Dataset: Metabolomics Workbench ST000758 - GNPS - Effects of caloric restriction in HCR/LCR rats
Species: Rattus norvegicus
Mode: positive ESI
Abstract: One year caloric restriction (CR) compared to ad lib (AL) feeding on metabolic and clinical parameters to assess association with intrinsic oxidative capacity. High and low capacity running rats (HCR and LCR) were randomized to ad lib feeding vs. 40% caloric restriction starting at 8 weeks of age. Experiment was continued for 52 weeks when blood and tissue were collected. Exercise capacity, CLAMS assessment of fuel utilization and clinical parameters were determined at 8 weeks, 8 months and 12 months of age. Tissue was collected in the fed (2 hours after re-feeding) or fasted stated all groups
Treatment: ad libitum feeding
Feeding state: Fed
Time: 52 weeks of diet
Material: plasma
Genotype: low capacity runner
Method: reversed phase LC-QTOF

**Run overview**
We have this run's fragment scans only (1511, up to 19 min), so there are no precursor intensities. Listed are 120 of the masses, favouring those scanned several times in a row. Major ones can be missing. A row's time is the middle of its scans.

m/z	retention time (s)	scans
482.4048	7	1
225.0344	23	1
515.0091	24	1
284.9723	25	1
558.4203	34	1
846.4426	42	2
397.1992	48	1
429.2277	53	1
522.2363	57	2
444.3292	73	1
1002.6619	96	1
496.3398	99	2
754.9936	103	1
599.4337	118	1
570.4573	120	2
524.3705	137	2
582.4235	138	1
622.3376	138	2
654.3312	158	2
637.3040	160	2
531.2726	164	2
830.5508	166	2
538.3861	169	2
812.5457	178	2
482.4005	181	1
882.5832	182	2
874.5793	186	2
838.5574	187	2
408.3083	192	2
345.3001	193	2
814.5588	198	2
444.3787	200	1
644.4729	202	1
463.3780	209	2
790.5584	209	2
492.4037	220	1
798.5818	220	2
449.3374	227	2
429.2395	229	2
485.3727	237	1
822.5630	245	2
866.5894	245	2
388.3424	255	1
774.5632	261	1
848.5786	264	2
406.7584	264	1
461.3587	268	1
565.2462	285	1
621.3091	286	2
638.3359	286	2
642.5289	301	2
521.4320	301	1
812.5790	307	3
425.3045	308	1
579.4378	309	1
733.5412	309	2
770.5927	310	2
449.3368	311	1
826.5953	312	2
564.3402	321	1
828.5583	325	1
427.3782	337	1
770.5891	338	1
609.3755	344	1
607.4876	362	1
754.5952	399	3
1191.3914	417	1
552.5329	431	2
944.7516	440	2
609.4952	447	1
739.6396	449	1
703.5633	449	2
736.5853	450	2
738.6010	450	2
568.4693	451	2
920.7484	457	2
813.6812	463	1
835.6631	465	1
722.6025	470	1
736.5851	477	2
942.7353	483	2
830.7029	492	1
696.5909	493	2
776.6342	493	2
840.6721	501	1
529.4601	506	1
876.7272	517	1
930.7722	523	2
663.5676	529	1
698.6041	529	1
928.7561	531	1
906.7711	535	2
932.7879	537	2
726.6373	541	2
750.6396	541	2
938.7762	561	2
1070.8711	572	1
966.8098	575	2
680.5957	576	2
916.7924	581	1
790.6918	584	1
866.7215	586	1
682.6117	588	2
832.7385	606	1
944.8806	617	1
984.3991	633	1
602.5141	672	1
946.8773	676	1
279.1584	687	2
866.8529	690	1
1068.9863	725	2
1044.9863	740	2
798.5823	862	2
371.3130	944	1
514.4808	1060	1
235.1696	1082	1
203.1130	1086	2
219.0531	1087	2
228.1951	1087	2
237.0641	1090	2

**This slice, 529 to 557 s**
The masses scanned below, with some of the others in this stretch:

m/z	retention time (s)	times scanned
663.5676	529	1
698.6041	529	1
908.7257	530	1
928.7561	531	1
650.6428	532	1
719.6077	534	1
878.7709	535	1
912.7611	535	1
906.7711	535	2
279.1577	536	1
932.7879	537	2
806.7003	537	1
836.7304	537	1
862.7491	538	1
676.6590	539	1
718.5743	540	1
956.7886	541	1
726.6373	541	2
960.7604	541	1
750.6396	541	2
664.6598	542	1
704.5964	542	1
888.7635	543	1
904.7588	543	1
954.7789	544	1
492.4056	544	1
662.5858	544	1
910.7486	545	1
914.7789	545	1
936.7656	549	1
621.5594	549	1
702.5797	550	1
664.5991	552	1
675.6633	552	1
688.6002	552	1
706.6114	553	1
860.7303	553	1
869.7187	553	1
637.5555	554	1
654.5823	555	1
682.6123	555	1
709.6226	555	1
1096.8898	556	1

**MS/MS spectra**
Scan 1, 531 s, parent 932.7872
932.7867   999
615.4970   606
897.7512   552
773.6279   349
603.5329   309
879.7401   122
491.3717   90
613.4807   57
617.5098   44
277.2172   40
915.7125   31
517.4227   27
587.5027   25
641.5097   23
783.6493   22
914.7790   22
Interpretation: Ion formula probably C57H106NO8+.
Fragment ions:
- 277.2172 = C18H29O2+
- 491.3717 = C30H51O5+
- 517.4227 = C33H57O4+
- 587.5027 = C38H67O4+
- 603.5329 = C39H71O4+
- 615.4970 = C39H67O5+
- 773.6279 = C48H85O7+ (C9H21NO lost)
- 879.7401 = C57H99O6+ (2 H2O + NH3 lost)
- 897.7512 = C57H101O7+ (H2O + NH3 lost)
- 932.7867 = C57H106NO8+ precursor

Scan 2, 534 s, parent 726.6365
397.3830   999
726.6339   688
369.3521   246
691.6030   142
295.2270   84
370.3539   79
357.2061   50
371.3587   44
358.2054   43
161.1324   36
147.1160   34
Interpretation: Mass differences fit H2O + NH3 to 691.6030. Tentative formulas, best first: C42H84N3O6+ 0.21.

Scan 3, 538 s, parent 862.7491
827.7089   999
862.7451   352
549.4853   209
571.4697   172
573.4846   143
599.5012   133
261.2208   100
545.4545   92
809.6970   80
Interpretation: Likely formula C53H96O7 ([M+NH4]+, ion C53H100NO7+).
Fragment ions:
- 261.2208 = C18H29O+
- 545.4545 = C35H61O4+
- 549.4853 = C35H65O4+
- 573.4846 = C37H65O4+
- 827.7089 = C53H95O6+ (H2O + NH3 lost)
- 862.7451 = C53H100NO7+ precursor

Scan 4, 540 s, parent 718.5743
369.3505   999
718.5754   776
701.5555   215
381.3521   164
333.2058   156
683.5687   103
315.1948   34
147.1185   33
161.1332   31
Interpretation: Likely formula C47H72O4 ([M+NH4]+, ion C47H76NO4+). Likely class: Steroids and steroid derivatives.
Fragment ions:
- 333.2058 = C20H29O4+
- 369.3505 = C27H45+
- 381.3521 = C28H45+
- 683.5687 = C47H73NO2+•
- 701.5555 = C47H73O4+ (NH3 lost)
- 718.5754 = C47H76NO4+ precursor
Ranked candidates for C47H72O4 [M+NH4]+:
- CCCCC1CCC(c2ccc(OC(=O)CCC(=O)OC3CCC4(C)C(=CCC5C4CCC4(C)C(C(C)CCCC(C)C)CCC54)C3)cc2)CC1 (0.15)
- CC(C)CCCC(C)C1CCC2C3CC=C4CC(OC(=O)CCCC=CCC5C=CC(=O)C5=CC=CCCCCCO)CCC4(C)C3CCC12C (in silico) (0.05)
- not listed (0.80)

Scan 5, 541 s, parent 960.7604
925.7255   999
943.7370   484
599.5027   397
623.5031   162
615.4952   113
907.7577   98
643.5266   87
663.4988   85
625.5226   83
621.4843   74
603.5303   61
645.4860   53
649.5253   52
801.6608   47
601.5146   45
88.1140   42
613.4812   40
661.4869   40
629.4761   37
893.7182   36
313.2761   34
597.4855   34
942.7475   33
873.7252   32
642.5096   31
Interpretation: Mass differences fit NH3 to 943.7370, H2O + NH3 to 925.7255.

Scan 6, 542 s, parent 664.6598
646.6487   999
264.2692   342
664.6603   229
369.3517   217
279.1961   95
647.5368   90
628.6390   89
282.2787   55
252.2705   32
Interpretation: Lipid: Cer 18:1;O2/25:0 (C43H85NO3, [M+H]+).
Fragment ions:
- 264.2692 = C18H34N+
- 282.2787 = C18H36NO+
- 628.6390 = C43H82NO+ (2 H2O lost)
- 646.6487 = C43H84NO2+ (H2O lost)
- 664.6603 = C43H86NO3+ precursor

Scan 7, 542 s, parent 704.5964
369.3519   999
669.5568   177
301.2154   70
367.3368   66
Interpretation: Lipid CE 20:5;O (C47H74O3, [M+NH4]+); chains and positions are not fixed.
Fragment ions:
- 301.2154 = C20H29O2+
- 367.3368 = C27H43+
- 369.3519 = C27H45+
- 669.5568 = C47H73O2+ (H2O + NH3 lost)

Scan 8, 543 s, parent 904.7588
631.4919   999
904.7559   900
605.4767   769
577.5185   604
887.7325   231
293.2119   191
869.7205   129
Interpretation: Level 3: C55H98O8 | [M+NH4]+ | TG 52:4;O2 or isomer.
Fragment ions:
- 293.2119 = C18H29O3+
- 577.5185 = C37H69O4+
- 605.4767 = C37H65O6+
- 631.4919 = C39H67O6+
- 887.7325 = C55H99O8+ (NH3 lost)
- 904.7559 = C55H102NO8+ precursor

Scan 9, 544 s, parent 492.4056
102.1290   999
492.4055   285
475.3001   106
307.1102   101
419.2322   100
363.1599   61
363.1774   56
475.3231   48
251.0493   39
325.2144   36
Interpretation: Ion formula probably C30H54NO4+. This scan alone may not settle the call.

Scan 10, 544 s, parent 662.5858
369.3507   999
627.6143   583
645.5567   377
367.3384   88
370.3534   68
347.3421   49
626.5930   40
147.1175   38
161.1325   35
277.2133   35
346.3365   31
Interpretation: CE 18:4, C45H72O2, [M+NH4]+; cholesteryl ester by its class-specific fragments. Double-bond position and branching are not determined.
Fragment ions:
- 367.3384 = C27H43+
- 369.3507 = C27H45+

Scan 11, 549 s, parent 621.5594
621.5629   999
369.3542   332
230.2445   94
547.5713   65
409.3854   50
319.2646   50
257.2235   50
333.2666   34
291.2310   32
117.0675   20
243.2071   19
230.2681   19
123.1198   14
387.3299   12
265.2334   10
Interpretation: Tentatively the lipid CE 16:2 (C43H72O2, [M+H]+).
Fragment ions:
- 291.2310 = C19H31O2+
- 319.2646 = C21H35O2+
- 369.3542 = C27H45+
- 409.3854 = C30H49+
- 621.5629 = C43H73O2+ precursor

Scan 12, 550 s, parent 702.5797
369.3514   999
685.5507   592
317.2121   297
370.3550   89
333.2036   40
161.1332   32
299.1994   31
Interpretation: Ion formula C45H77NNaO3+; adduct and structure open. This ion alone may not settle the call.
Fragment ions:
- 317.2121 = C20H29O3+
- 685.5507 = C45H74NaO3+ (NH3 lost)

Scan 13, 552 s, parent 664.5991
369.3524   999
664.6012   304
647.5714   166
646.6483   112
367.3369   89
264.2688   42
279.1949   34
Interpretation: Level 3: CE 18:3 | C45H74O2 | [M+NH4]+. Double-bond position and branching are not determined.
Fragment ions:
- 264.2688 = C18H34N+
- 367.3369 = C27H43+
- 369.3524 = C27H45+
- 664.6012 = C45H78NO2+ precursor

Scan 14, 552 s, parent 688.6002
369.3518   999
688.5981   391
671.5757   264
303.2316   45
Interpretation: cholesteryl ester; CE 20:5; C47H74O2; [M+NH4]+.
Fragment ions:
- 303.2316 = C20H31O2+
- 369.3518 = C27H45+
- 671.5757 = C47H75O2+ (NH3 lost)
- 688.5981 = C47H78NO2+ precursor

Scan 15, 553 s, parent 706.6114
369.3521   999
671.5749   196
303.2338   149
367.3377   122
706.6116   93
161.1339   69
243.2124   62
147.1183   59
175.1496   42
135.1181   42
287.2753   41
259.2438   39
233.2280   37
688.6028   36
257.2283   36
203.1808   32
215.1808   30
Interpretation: Ion formula C47H80NO3+; adduct and structure open. Likely class: Steroids and steroid derivatives.
Fragment ions:
- 135.1181 = C10H15+
- 175.1496 = C13H19+
- 243.2124 = C18H27+
- 287.2753 = C21H35+
- 303.2338 = C20H31O2+
- 367.3377 = C27H43+
- 369.3521 = C27H45+
- 671.5749 = C47H75O2+ (H2O + NH3 lost)
- 706.6116 = C47H80NO3+ precursor

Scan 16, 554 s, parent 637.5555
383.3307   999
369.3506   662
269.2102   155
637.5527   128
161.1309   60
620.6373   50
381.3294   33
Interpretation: Ion formula C43H73O3+; adduct and structure open. This ion alone may not settle the call.
Fragment ions:
- 269.2102 = C16H29O3+
- 369.3506 = C27H45+
- 383.3307 = C27H43O+
- 637.5527 = C43H73O3+ precursor

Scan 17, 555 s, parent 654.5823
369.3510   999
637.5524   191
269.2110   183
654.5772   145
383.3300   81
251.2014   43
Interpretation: Likely formula C43H72O3 ([M+NH4]+, ion C43H76NO3+).
Fragment ions:
- 251.2014 = C16H27O2+
- 269.2110 = C16H29O3+
- 369.3510 = C27H45+
- 383.3300 = C27H43O+
- 637.5524 = C43H73O3+ (NH3 lost)
- 654.5772 = C43H76NO3+ precursor

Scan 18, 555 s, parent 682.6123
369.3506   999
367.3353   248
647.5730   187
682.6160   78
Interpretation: Lipid CE 18:2;O (C45H76O3, [M+NH4]+); chains and positions are not fixed.
Fragment ions:
- 367.3353 = C27H43+
- 369.3506 = C27H45+
- 647.5730 = C45H75O2+ (H2O + NH3 lost)
- 682.6160 = C45H80NO3+ precursor

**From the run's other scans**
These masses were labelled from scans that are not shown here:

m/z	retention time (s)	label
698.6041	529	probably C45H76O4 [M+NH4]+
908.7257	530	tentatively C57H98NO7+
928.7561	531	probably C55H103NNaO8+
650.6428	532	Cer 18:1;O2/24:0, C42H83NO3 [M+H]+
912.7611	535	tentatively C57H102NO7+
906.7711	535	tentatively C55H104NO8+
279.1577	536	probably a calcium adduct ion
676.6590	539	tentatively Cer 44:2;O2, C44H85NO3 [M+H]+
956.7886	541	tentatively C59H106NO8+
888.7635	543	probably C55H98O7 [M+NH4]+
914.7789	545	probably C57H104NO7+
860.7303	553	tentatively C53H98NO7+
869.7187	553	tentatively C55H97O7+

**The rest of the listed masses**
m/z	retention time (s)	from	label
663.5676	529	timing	probably [M+H-H2O]+ of the molecule that gives 698.6041 (C45H76O4)
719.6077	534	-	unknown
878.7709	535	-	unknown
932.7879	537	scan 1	tentatively C57H106NO8+
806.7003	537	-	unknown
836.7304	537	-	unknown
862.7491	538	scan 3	probably C53H96O7 [M+NH4]+
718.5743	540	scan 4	probably C47H72O4 [M+NH4]+
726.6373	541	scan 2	unknown
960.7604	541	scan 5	unknown
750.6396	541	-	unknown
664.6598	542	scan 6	Cer 18:1;O2/25:0, C43H85NO3 [M+H]+
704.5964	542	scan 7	CE 20:5;O, C47H74O3 [M+NH4]+
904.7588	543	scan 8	tentatively TG 52:4;O2 or an isomer, C55H98O8 [M+NH4]+
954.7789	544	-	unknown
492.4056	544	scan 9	tentatively C30H54NO4+
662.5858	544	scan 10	CE 18:4, C45H72O2 [M+NH4]+
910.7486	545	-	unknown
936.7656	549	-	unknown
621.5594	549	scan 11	tentatively CE 16:2, C43H72O2 [M+H]+
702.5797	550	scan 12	probably C45H77NNaO3+
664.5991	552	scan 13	CE 18:3, C45H74O2 [M+NH4]+
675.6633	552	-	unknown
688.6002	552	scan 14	CE 20:5, C47H74O2 [M+NH4]+
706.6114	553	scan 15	C47H80NO3+
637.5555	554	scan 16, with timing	probably [M+H]+ of the molecule that gives 654.5823 (C43H72O3)
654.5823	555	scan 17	probably C43H72O3 [M+NH4]+
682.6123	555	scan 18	CE 18:2;O, C45H76O3 [M+NH4]+
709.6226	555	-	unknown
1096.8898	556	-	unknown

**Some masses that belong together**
- At 529 s, 2 masses probably come from one molecule, C45H76O4: 698.6041 [M+NH4]+ and 663.5676 [M+H-H2O]+.
- At 555 s, 2 masses probably come from one molecule, C43H72O3: 654.5823 [M+NH4]+ and 637.5555 [M+H]+.